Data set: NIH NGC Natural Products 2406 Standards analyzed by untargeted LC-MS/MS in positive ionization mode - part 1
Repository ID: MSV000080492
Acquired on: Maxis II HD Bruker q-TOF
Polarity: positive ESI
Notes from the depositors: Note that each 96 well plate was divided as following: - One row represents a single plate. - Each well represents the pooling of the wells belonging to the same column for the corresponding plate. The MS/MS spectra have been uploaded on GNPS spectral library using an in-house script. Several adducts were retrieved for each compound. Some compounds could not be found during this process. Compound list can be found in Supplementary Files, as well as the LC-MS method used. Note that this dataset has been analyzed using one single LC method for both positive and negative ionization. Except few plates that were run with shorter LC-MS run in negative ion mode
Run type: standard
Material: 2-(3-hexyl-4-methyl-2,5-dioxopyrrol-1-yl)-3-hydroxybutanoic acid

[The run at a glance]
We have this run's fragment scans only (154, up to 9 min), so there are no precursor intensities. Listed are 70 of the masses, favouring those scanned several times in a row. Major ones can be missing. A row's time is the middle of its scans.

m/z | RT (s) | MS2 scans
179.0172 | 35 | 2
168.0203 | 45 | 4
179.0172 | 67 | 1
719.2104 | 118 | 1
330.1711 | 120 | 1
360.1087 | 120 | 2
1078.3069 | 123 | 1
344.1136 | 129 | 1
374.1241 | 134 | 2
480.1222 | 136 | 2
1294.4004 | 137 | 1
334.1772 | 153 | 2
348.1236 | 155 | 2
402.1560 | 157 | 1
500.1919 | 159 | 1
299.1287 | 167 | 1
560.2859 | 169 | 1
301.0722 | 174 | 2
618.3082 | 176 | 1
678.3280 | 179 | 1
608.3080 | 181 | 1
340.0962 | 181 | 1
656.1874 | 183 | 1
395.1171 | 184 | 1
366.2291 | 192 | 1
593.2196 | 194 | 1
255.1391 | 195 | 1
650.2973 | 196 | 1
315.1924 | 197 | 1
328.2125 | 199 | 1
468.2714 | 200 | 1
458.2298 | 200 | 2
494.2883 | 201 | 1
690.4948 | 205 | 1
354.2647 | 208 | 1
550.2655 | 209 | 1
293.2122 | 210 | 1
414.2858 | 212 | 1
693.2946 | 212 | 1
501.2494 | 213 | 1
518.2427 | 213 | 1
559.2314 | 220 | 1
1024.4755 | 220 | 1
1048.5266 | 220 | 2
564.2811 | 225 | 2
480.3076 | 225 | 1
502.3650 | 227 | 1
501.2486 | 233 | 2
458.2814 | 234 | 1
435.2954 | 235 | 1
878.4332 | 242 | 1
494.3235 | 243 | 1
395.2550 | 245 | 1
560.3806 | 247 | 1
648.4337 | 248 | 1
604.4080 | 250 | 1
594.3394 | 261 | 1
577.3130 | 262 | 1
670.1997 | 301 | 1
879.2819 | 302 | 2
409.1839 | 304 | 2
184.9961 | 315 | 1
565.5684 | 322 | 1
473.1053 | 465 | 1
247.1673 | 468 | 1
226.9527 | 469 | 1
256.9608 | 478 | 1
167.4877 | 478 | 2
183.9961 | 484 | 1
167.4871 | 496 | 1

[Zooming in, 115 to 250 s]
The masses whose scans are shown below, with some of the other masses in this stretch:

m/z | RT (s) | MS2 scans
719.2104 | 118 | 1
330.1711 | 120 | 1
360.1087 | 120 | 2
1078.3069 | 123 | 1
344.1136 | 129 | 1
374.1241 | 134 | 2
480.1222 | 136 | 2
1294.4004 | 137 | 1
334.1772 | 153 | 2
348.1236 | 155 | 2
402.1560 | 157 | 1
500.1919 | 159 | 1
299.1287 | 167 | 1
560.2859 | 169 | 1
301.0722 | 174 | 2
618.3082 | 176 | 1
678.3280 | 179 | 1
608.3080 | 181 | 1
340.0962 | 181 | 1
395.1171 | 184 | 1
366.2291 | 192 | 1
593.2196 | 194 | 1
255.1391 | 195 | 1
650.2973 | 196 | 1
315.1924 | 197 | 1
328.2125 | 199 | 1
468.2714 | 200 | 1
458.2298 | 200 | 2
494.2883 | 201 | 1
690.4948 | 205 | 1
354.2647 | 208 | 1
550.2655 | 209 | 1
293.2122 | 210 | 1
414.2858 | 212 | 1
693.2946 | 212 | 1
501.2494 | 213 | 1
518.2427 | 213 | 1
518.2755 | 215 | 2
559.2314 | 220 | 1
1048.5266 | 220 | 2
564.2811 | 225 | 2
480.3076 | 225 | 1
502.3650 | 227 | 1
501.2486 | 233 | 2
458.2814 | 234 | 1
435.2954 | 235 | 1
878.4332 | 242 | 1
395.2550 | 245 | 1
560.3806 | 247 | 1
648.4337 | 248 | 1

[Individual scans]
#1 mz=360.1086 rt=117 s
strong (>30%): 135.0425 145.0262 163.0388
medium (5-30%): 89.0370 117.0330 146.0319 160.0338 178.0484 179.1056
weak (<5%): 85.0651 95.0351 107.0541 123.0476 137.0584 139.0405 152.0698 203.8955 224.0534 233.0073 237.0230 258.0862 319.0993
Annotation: Likely formula C18H17NO7 ([M+H]+, ion C18H18NO7+). Estimated probability 0.93. Class: Carboxylic acids and derivatives.
Fragment ions:
224.0534 C10H10NO5+
178.0484 C9H8NO3+
163.0388 C9H7O3+
139.0405 C7H7O3+
137.0584 C8H9O2+
135.0425 C8H7O2+
117.0330 C8H5O+
89.0370 C7H5+

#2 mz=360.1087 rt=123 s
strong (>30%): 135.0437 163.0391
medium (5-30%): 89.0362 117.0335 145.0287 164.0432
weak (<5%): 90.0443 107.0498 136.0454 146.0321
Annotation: The ion is C18H18NO7+. Estimated probability 1.00. Class: Carboxylic acids and derivatives.
Fragment ions:
163.0391 C9H7O3+
145.0287 C9H5O2+
135.0437 C8H7O2+
117.0335 C8H5O+

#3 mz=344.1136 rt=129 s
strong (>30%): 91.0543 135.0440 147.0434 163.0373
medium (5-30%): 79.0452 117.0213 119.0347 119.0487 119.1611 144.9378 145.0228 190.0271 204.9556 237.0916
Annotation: Tentatively N-Coumaroyl-3-hydroxytyrosine, O=C(C=Cc1ccc(O)cc1)NC(Cc1ccc(O)c(O)c1)C(=O)O (C18H17NO6, [M+H]+). Estimated probability 0.57.
Fragment ions:
237.0916 C16H13O2+
163.0373 C9H7O3+
147.0434 C9H7O2+
135.0440 C8H7O2+
119.0487 C8H7O+
119.0347 C4H7O4+
91.0543 C7H7+
Candidates for C18H17NO6 [M+H]+, with the chance of each:
N-Coumaroyl-3-hydroxytyrosine, O=C(C=Cc1ccc(O)cc1)NC(Cc1ccc(O)c(O)c1)C(=O)O 57%
not listed 43%

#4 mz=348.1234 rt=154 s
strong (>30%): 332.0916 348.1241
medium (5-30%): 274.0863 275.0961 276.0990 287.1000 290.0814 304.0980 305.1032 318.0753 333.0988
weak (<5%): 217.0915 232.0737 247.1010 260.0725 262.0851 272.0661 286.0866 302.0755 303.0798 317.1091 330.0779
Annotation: The ion is C21H18NO4+. This scan alone may not settle the call. Estimated probability 0.96.
Fragment ions:
348.1241 C21H18NO4+ (precursor)
332.0916 C20H14NO4+
318.0753 C19H12NO4+
304.0980 C19H14NO3+
290.0814 C18H12NO3+
286.0866 C19H12NO2+
276.0990 C18H14NO2+
274.0863 C18H12NO2+
262.0851 C17H12NO2+
260.0725 C17H10NO2+
232.0737 C16H10NO+

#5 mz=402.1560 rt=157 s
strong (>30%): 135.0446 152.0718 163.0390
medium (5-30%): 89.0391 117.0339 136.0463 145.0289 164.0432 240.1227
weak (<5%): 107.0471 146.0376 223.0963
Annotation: Tentatively CCCOC(=O)C(Cc1ccc(O)c(O)c1)NC(=O)C=Cc1ccc(O)c(O)c1 (C21H23NO7, [M+H]+). Estimated probability 0.63. Class: Carboxylic acids and derivatives.
Fragment ions:
240.1227 C12H18NO4+
163.0390 C9H7O3+
152.0718 C8H10NO2+
145.0289 C9H5O2+
135.0446 C8H7O2+
117.0339 C8H5O+
89.0391 C7H5+
Candidates for C21H23NO7 [M+H]+, with the chance of each:
CCCOC(=O)C(Cc1ccc(O)c(O)c1)NC(=O)C=Cc1ccc(O)c(O)c1 63%
CC(C)OC(=O)C(Cc1ccc(O)c(O)c1)NC(=O)C=Cc1ccc(O)c(O)c1 8%
not listed 29%

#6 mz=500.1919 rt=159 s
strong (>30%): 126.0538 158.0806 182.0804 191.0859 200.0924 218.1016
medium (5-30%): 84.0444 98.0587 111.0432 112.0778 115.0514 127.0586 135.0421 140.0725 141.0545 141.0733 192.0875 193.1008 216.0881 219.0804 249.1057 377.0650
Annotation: [M+H]+ of C26H29NO9; probably COCC1OC(OC2OC(=O)C(C(O)c3ccccc3)=C2c2ccccc2)C(NC(C)=O)C(O)C1O or a near isomer. Estimated probability 0.75. Class: Organooxygen compounds.
Fragment ions:
219.0804 C16H11O+
218.1016 C9H16NO5+
216.0881 C9H14NO5+
200.0924 C9H14NO4+
193.1008 C15H13+
191.0859 C15H11+
182.0804 C9H12NO3+
158.0806 C7H12NO3+
141.0545 C7H9O3+
140.0725 C7H10NO2+
126.0538 C6H8NO2+
111.0432 C6H7O2+
98.0587 C5H8NO+
84.0444 C4H6NO+
Candidates for C26H29NO9 [M+H]+, with the chance of each:
COCC1OC(OC2OC(=O)C(C(O)c3ccccc3)=C2c2ccccc2)C(NC(C)=O)C(O)C1O 42%
Malfilamentoside B, COCC1OC(OC2OC(=O)C(c3ccccc3)=C2C(O)c2ccccc2)C(NC(C)=O)C(O)C1O 16%
not listed 42%

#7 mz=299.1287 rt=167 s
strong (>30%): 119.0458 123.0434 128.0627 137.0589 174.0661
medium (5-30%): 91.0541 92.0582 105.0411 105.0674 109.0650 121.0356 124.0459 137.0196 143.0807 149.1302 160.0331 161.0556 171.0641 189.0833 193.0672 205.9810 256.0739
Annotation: The ion is C18H19O4+. Estimated probability 0.94.
Fragment ions:
171.0641 C8H11O4+
137.0589 C8H9O2+
123.0434 C7H7O2+
109.0650 C7H9O+
91.0541 C7H7+

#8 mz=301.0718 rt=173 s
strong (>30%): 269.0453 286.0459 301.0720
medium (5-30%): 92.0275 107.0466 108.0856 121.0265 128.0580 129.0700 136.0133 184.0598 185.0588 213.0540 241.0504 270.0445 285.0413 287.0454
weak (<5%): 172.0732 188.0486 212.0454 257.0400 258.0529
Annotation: The ion is C16H13O6+. Estimated probability 0.99.
Fragment ions:
301.0720 C16H13O6+ (precursor)
285.0413 C15H9O6+
269.0453 C15H9O5+
241.0504 C14H9O4+
213.0540 C13H9O3+
185.0588 C12H9O2+
129.0700 C10H9+
121.0265 C7H5O2+

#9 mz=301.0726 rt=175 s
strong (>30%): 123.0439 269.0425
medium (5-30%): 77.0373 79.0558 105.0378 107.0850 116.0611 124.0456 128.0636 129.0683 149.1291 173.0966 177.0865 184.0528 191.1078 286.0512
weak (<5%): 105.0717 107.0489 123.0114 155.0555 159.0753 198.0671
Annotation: The ion is C16H13O6+. This scan alone may not settle the call. Estimated probability 0.97.
Fragment ions:
269.0425 C15H9O5+
123.0439 C7H7O2+
79.0558 C6H7+
77.0373 C6H5+

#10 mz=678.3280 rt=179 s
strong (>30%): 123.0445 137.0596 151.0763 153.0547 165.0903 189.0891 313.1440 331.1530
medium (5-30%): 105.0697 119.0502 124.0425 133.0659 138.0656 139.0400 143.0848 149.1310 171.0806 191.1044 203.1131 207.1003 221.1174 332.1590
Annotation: Tentative composition C38H48NO10+. Another ion of the same compound would help confirm this. Estimated probability 0.56.
Fragment ions:
331.1530 C19H23O5+
313.1440 C19H21O4+
221.1174 C13H17O3+
207.1003 C12H15O3+
191.1044 C12H15O2+
189.0891 C12H13O2+
171.0806 C12H11O+
165.0903 C10H13O2+
153.0547 C8H9O3+
151.0763 C9H11O2+
149.1310 C11H17+
143.0848 C11H11+
139.0400 C7H7O3+
137.0596 C8H9O2+
133.0659 C9H9O+
123.0445 C7H7O2+
119.0502 C8H7O+
105.0697 C8H9+

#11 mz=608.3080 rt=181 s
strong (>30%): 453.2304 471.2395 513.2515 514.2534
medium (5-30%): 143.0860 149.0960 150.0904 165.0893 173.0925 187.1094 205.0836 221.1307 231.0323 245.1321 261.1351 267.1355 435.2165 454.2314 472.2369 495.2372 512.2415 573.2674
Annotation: Tentative composition C31H46NO11+. Estimated probability 0.57.
Fragment ions:
573.2674 C31H41O10+
513.2515 C29H37O8+
495.2372 C29H35O7+
472.2369 C26H34NO7+
471.2395 C27H35O7+
453.2304 C20H37O11+
267.1355 C18H19O2+
261.1351 C12H21O6+
245.1321 C19H17+
221.1307 C17H17+
205.0836 C12H13O3+
165.0893 C10H13O2+
150.0904 C9H12NO+
149.0960 C10H13O+
143.0860 C11H11+
Candidates for C31H42O11 [M+NH4]+, with the chance of each:
COC(=O)CC(OC(C)=O)C1(C)C(C(C)(C)O)CC(OC(C)=O)C2(C)C1CCC1(C)C(c3ccoc3)OC(=O)C3OC312 10%
not listed 90%

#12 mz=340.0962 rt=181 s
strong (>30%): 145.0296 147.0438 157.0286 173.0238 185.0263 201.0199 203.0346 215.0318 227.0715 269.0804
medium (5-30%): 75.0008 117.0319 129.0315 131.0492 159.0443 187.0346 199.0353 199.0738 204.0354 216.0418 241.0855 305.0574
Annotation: The ion is C16H19ClNO5+. Estimated probability 0.98. Class: Coumarins and derivatives.
Fragment ions:
305.0574 C16H14ClO4+
241.0855 C15H13O3+
227.0715 C14H11O3+
216.0418 C9H11ClNO3+
203.0346 C11H7O4+
199.0353 C6H12ClO5+
159.0443 C10H7O2+
147.0438 C9H7O2+
145.0296 C9H5O2+
131.0492 C9H7O+
117.0319 C8H5O+
75.0008 C3H4Cl+

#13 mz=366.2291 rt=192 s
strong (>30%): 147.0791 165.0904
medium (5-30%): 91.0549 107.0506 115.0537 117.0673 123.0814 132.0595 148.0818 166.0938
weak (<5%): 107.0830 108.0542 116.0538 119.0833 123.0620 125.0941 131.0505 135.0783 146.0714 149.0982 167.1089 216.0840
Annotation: Tentative composition C20H32NO5+. Estimated probability 0.51.
Fragment ions:
165.0904 C10H13O2+
147.0791 C10H11O+
123.0814 C8H11O+
115.0537 C9H7+
107.0506 C7H7O+
91.0549 C7H7+

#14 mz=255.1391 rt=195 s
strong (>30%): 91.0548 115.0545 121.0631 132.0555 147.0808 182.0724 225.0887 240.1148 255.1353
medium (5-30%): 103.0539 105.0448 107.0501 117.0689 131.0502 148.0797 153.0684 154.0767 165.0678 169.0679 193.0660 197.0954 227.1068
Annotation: The ion is C17H19O2+. Estimated probability 1.00.
Fragment ions:
255.1353 C17H19O2+ (precursor)
227.1068 C15H15O2+
225.0887 C15H13O2+
197.0954 C14H13O+
193.0660 C14H9O+
153.0684 C12H9+
147.0808 C10H11O+
131.0502 C9H7O+
121.0631 C8H9O+
117.0689 C9H9+
115.0545 C9H7+
107.0501 C7H7O+
103.0539 C8H7+
91.0548 C7H7+

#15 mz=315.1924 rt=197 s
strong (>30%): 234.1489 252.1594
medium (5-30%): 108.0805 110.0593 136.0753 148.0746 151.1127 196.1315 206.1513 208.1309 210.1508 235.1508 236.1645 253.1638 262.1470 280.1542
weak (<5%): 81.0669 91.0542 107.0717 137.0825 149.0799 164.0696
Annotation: Likely CCCCCCC1=C(C)C(=O)N(C(C(=O)O)C(C)O)C1=O (C15H23NO5, [M+NH4]+). Estimated probability 0.89. Class: Carboxylic acids and derivatives.
Fragment ions:
280.1542 C15H22NO4+
252.1594 C14H22NO3+ from *C(C(C)O)N1C(=O)C(C)=C(CCCCCC)C1=O
236.1645 C14H22NO2+
234.1489 C14H20NO2+
210.1508 C12H20NO2+
196.1315 C11H18NO2+ from *N1C(=O)C(C)=C(CCCCCC)C1=O
164.0696 C9H10NO2+
151.1127 C10H15O+
149.0799 C6H13O4+
148.0746 C9H10NO+
136.0753 C8H10NO+
110.0593 C6H8NO+
108.0805 C7H10N+
Candidates for C15H23NO5 [M+NH4]+, with the chance of each:
CCCCCCC1=C(C)C(=O)N(C(C(=O)O)C(C)O)C1=O 89%
not listed 11%

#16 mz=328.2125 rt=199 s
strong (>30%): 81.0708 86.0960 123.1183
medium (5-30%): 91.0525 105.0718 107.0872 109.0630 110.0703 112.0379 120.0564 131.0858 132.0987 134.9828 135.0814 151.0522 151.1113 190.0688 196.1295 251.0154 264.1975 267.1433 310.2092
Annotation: Tentative composition C17H30NO5+. Estimated probability 0.69. Class: Carboxylic acids and derivatives.
Fragment ions:
264.1975 C16H26NO2+
190.0688 C7H12NO5+
151.1113 C10H15O+
135.0814 C9H11O+
131.0858 C10H11+
123.1183 C9H15+
112.0379 C5H6NO2+
109.0630 C7H9O+
107.0872 C8H11+
105.0718 C8H9+
91.0525 C7H7+
86.0960 C5H12N+
81.0708 C6H9+

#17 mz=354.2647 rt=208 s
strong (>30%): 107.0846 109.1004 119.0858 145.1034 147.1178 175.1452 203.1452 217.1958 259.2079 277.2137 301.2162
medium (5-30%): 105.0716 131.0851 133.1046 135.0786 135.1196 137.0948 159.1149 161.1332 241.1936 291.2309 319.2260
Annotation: Likely formula C20H32O4 ([M+NH4]+, ion C20H36NO4+). Estimated probability 0.98.
Fragment ions:
319.2260 C20H31O3+
301.2162 C20H29O2+
291.2309 C19H31O2+
277.2137 C18H29O2+
259.2079 C18H27O+
241.1936 C18H25+
217.1958 C16H25+
161.1332 C12H17+
147.1178 C11H15+
137.0948 C9H13O+
135.0786 C9H11O+
131.0851 C10H11+
119.0858 C9H11+
109.1004 C8H13+
107.0846 C8H11+
105.0716 C8H9+

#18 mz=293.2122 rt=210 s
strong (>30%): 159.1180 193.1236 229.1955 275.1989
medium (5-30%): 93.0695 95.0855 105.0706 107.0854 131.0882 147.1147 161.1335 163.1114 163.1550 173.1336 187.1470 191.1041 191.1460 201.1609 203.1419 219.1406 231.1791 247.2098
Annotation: The ion is C18H29O3+. Estimated probability 0.98.
Fragment ions:
275.1989 C18H27O2+
229.1955 C17H25+
219.1406 C14H19O2+
203.1419 C14H19O+
193.1236 C12H17O2+
187.1470 C14H19+
173.1336 C13H17+
163.1114 C11H15O+
161.1335 C12H17+
159.1180 C12H15+
107.0854 C8H11+
105.0706 C8H9+
95.0855 C7H11+
93.0695 C7H9+

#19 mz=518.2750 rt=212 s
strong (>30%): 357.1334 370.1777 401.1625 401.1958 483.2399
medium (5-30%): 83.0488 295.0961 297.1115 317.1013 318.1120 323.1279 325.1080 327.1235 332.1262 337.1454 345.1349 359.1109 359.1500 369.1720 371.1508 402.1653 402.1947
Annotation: The ion is C28H40NO8+. Estimated probability 0.99. Class: Tannins.
Fragment ions:
483.2399 C28H35O7+
402.1947 C22H28NO6+
401.1958 C23H29O6+
371.1508 C21H23O6+
369.1720 C22H25O5+
359.1500 C20H23O6+
359.1109 C19H19O7+
357.1334 C20H21O6+
345.1349 C19H21O6+
327.1235 C19H19O5+
317.1013 C17H17O6+
297.1115 C18H17O4+
83.0488 C5H7O+

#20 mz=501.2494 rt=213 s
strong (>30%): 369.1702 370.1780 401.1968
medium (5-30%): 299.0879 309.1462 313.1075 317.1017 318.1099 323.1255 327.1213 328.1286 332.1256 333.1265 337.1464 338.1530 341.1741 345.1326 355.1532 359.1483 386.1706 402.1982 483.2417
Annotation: [M+H]+ of C28H36O8; probably Angeloylgomisin H, CC=C(C)C(=O)Oc1c(OC)c(OC)cc2c1-c1c(cc(OC)c(OC)c1OC)CC(C)(O)C(C)C2 or a near isomer. Estimated probability 0.87. Class: Tannins.
Fragment ions:
483.2417 C28H35O7+
401.1968 C23H29O6+
369.1702 C22H25O5+
359.1483 C20H23O6+
355.1532 C21H23O5+
345.1326 C19H21O6+
341.1741 C21H25O4+
337.1464 C21H21O4+
327.1213 C19H19O5+
323.1255 C20H19O4+
317.1017 C17H17O6+
313.1075 C18H17O5+
309.1462 C20H21O3+
299.0879 C17H15O5+
Candidates for C28H36O8 [M+H]+, with the chance of each:
Angeloylgomisin H, CC=C(C)C(=O)Oc1c(OC)c(OC)cc2c1-c1c(cc(OC)c(OC)c1OC)CC(C)(O)C(C)C2 31%
CC=C(C)C(=O)Oc1c(OC)c(OC)cc2c1-c1c(cc(OC)c(OC)c1OC)C(O)C(C)C(C)C2 19%
CC=C(C)C(=O)Oc1cc2c(c(OC)c1OC)-c1c(cc(OC)c(OC)c1OC)CC(C)(O)C(C)C2 4%
CC=C(C)C(=O)OC1(C)Cc2cc(OC)c(OC)c(OC)c2-c2c(cc(OC)c(OC)c2O)CC1C 3%
not listed 43%

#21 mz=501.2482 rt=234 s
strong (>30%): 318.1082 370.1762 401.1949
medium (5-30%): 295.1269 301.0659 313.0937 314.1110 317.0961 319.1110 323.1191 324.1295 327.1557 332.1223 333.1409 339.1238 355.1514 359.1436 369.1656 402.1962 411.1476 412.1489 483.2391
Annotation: Likely formula C28H36O8 ([M+H]+, ion C28H37O8+). Estimated probability 0.77.
Fragment ions:
483.2391 C28H35O7+
401.1949 C23H29O6+
369.1656 C22H25O5+
355.1514 C21H23O5+
339.1238 C20H19O5+
327.1557 C20H23O4+
313.0937 C14H17O8+
Candidates for C28H36O8 [M+H]+, with the chance of each:
CC=C(C)C(=O)Oc1c(OC)c(OC)cc2c1-c1c(cc(OC)c(OC)c1OC)C(O)C(C)C(C)C2 16%
Angeloylgomisin H, CC=C(C)C(=O)Oc1c(OC)c(OC)cc2c1-c1c(cc(OC)c(OC)c1OC)CC(C)(O)C(C)C2 13%
CC=C(C)C(=O)Oc1cc2c(c(OC)c1OC)-c1c(cc(OC)c(OC)c1OC)CC(C)(O)C(C)C2 10%
CC=C(C)C(=O)OC1c2cc(OC)c(OC)c(OC)c2-c2c(cc(OC)c(OC)c2O)CC(C)C1C 6%
CC=C(C)C(=O)OC1(C)Cc2cc(OC)c(OC)c(OC)c2-c2c(cc(OC)c(OC)c2O)CC1C 5%
not listed 50%

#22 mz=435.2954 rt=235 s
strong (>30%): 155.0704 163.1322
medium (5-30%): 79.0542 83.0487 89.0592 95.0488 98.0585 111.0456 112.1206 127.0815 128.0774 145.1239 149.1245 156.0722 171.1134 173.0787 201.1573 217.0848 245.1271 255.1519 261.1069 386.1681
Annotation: Tentatively Bis[2-(2-butoxyethoxy)ethyl] hexandioate, CCCCOCCOCCOC(=O)CCCCC(=O)OCCOCCOCCCC or a related isomer (C22H42O8, [M+H]+). Estimated probability 0.56.
Fragment ions:
217.0848 C13H13O3+
163.1322 C8H19O3+
155.0704 C8H11O3+
145.1239 C8H17O2+
111.0456 C6H7O2+
95.0488 C6H7O+
89.0592 C4H9O2+
83.0487 C5H7O+
79.0542 C6H7+
Candidates for C22H42O8 [M+H]+, with the chance of each:
Bis[2-(2-butoxyethoxy)ethyl] hexandioate, CCCCOCCOCCOC(=O)CCCCC(=O)OCCOCCOCCCC 45%
CCCCCCCCCCCC(=O)OCC(O)C1OCC(OCCO)C1OCCO 12%
bis[2-(4-ethoxybutoxy)ethyl] hexanedioate, CCOCCCCOCCOC(=O)CCCCC(=O)OCCOCCCCOCC 4%
bis[2-(2-butan-2-yloxyethoxy)ethyl] hexanedioate, CCC(C)OCCOCCOC(=O)CCCCC(=O)OCCOCCOC(C)CC 3%
bis[2-(2-butoxyethoxy)ethyl] 3-methylpentanedioate, CCCCOCCOCCOC(=O)CC(C)CC(=O)OCCOCCOCCCC 3%
not listed 33%

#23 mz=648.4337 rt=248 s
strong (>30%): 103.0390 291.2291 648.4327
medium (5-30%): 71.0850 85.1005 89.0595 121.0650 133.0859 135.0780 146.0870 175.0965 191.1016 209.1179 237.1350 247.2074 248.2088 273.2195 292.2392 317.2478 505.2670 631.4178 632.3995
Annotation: Likely formula C33H58O11 ([M+NH4]+, ion C33H62NO11+). Estimated probability 0.94.
Fragment ions:
648.4327 C33H62NO11+ (precursor)
632.3995 C32H58NO11+
505.2670 C24H41O11+
317.2478 C21H33O2+
291.2291 C19H31O2+
273.2195 C19H29O+
247.2074 C17H27O+
237.1350 C10H21O6+
209.1179 C12H17O3+
175.0965 C8H15O4+
133.0859 C6H13O3+
121.0650 C8H9O+
103.0390 C4H7O3+
89.0595 C4H9O2+
85.1005 C6H13+
71.0850 C5H11+
Candidates for C33H58O11 [M+NH4]+, with the chance of each:
CCCCCCCCCc1ccc(OCCOCCOCCOCCOCCOCCOCCOCCOCC(=O)O)cc1 (in silico) 19%
CCC(C)CCC(CC)c1ccc(OCCOCCOCCOCCOCCOCCOCCOCCOCC(=O)O)cc1 5%
not listed 76%

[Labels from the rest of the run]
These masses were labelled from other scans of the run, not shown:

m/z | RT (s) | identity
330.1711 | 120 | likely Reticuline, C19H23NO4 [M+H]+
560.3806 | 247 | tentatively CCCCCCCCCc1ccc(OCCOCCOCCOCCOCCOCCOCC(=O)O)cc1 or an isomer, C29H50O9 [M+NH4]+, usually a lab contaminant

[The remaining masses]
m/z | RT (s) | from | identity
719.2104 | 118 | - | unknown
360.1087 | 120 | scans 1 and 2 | probably C18H17NO7 [M+H]+
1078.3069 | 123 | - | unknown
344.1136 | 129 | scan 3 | tentatively N-Coumaroyl-3-hydroxytyrosine, C18H17NO6 [M+H]+
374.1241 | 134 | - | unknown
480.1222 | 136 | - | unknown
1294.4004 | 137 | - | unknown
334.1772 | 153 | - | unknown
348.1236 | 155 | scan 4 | probably C21H18NO4+
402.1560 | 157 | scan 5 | tentatively CCCOC(=O)C(Cc1ccc(O)c(O)c1)NC(=O)C=Cc1ccc(O)c(O)c1, C21H23NO7 [M+H]+
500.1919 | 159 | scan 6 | likely COCC1OC(OC2OC(=O)C(C(O)c3ccccc3)=C2c2ccccc2)C(NC(C)=O)C(O)C1O or an isomer, C26H29NO9 [M+H]+
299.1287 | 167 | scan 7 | C18H19O4+
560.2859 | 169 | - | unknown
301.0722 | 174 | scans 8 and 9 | C16H13O6+
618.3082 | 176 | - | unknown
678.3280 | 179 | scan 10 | tentatively C38H48NO10+
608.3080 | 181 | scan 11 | tentatively C31H46NO11+
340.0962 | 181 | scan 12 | C16H19ClNO5+
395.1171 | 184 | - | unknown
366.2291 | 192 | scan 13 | tentatively C20H32NO5+
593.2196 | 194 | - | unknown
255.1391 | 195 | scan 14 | C17H19O2+
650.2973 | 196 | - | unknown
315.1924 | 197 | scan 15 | likely CCCCCCC1=C(C)C(=O)N(C(C(=O)O)C(C)O)C1=O, C15H23NO5 [M+NH4]+
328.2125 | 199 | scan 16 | tentatively C17H30NO5+
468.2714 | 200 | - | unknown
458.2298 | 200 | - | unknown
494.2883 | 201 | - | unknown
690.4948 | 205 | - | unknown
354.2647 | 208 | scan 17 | probably C20H32O4 [M+NH4]+
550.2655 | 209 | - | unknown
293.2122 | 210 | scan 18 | C18H29O3+
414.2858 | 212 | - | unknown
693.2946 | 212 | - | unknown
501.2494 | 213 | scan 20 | likely Angeloylgomisin H or an isomer, C28H36O8 [M+H]+
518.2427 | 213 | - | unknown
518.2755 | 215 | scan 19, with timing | probably [M+NH4]+ of the molecule that gives 501.2494 (likely Angeloylgomisin H or an isomer)
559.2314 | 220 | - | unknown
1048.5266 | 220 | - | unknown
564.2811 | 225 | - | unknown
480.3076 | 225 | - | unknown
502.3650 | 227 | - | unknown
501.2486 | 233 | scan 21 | probably C28H36O8 [M+H]+
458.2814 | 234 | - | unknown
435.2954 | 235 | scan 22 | tentatively Bis[2-(2-butoxyethoxy)ethyl] hexandioate or an isomer, C22H42O8 [M+H]+, usually a lab contaminant
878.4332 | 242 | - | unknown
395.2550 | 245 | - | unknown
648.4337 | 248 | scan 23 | probably C33H58O11 [M+NH4]+

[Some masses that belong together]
- At 213 s, 2 masses probably come from one molecule, likely Angeloylgomisin H or an isomer (C28H36O8): 501.2494 [M+H]+ and 518.2755 [M+NH4]+.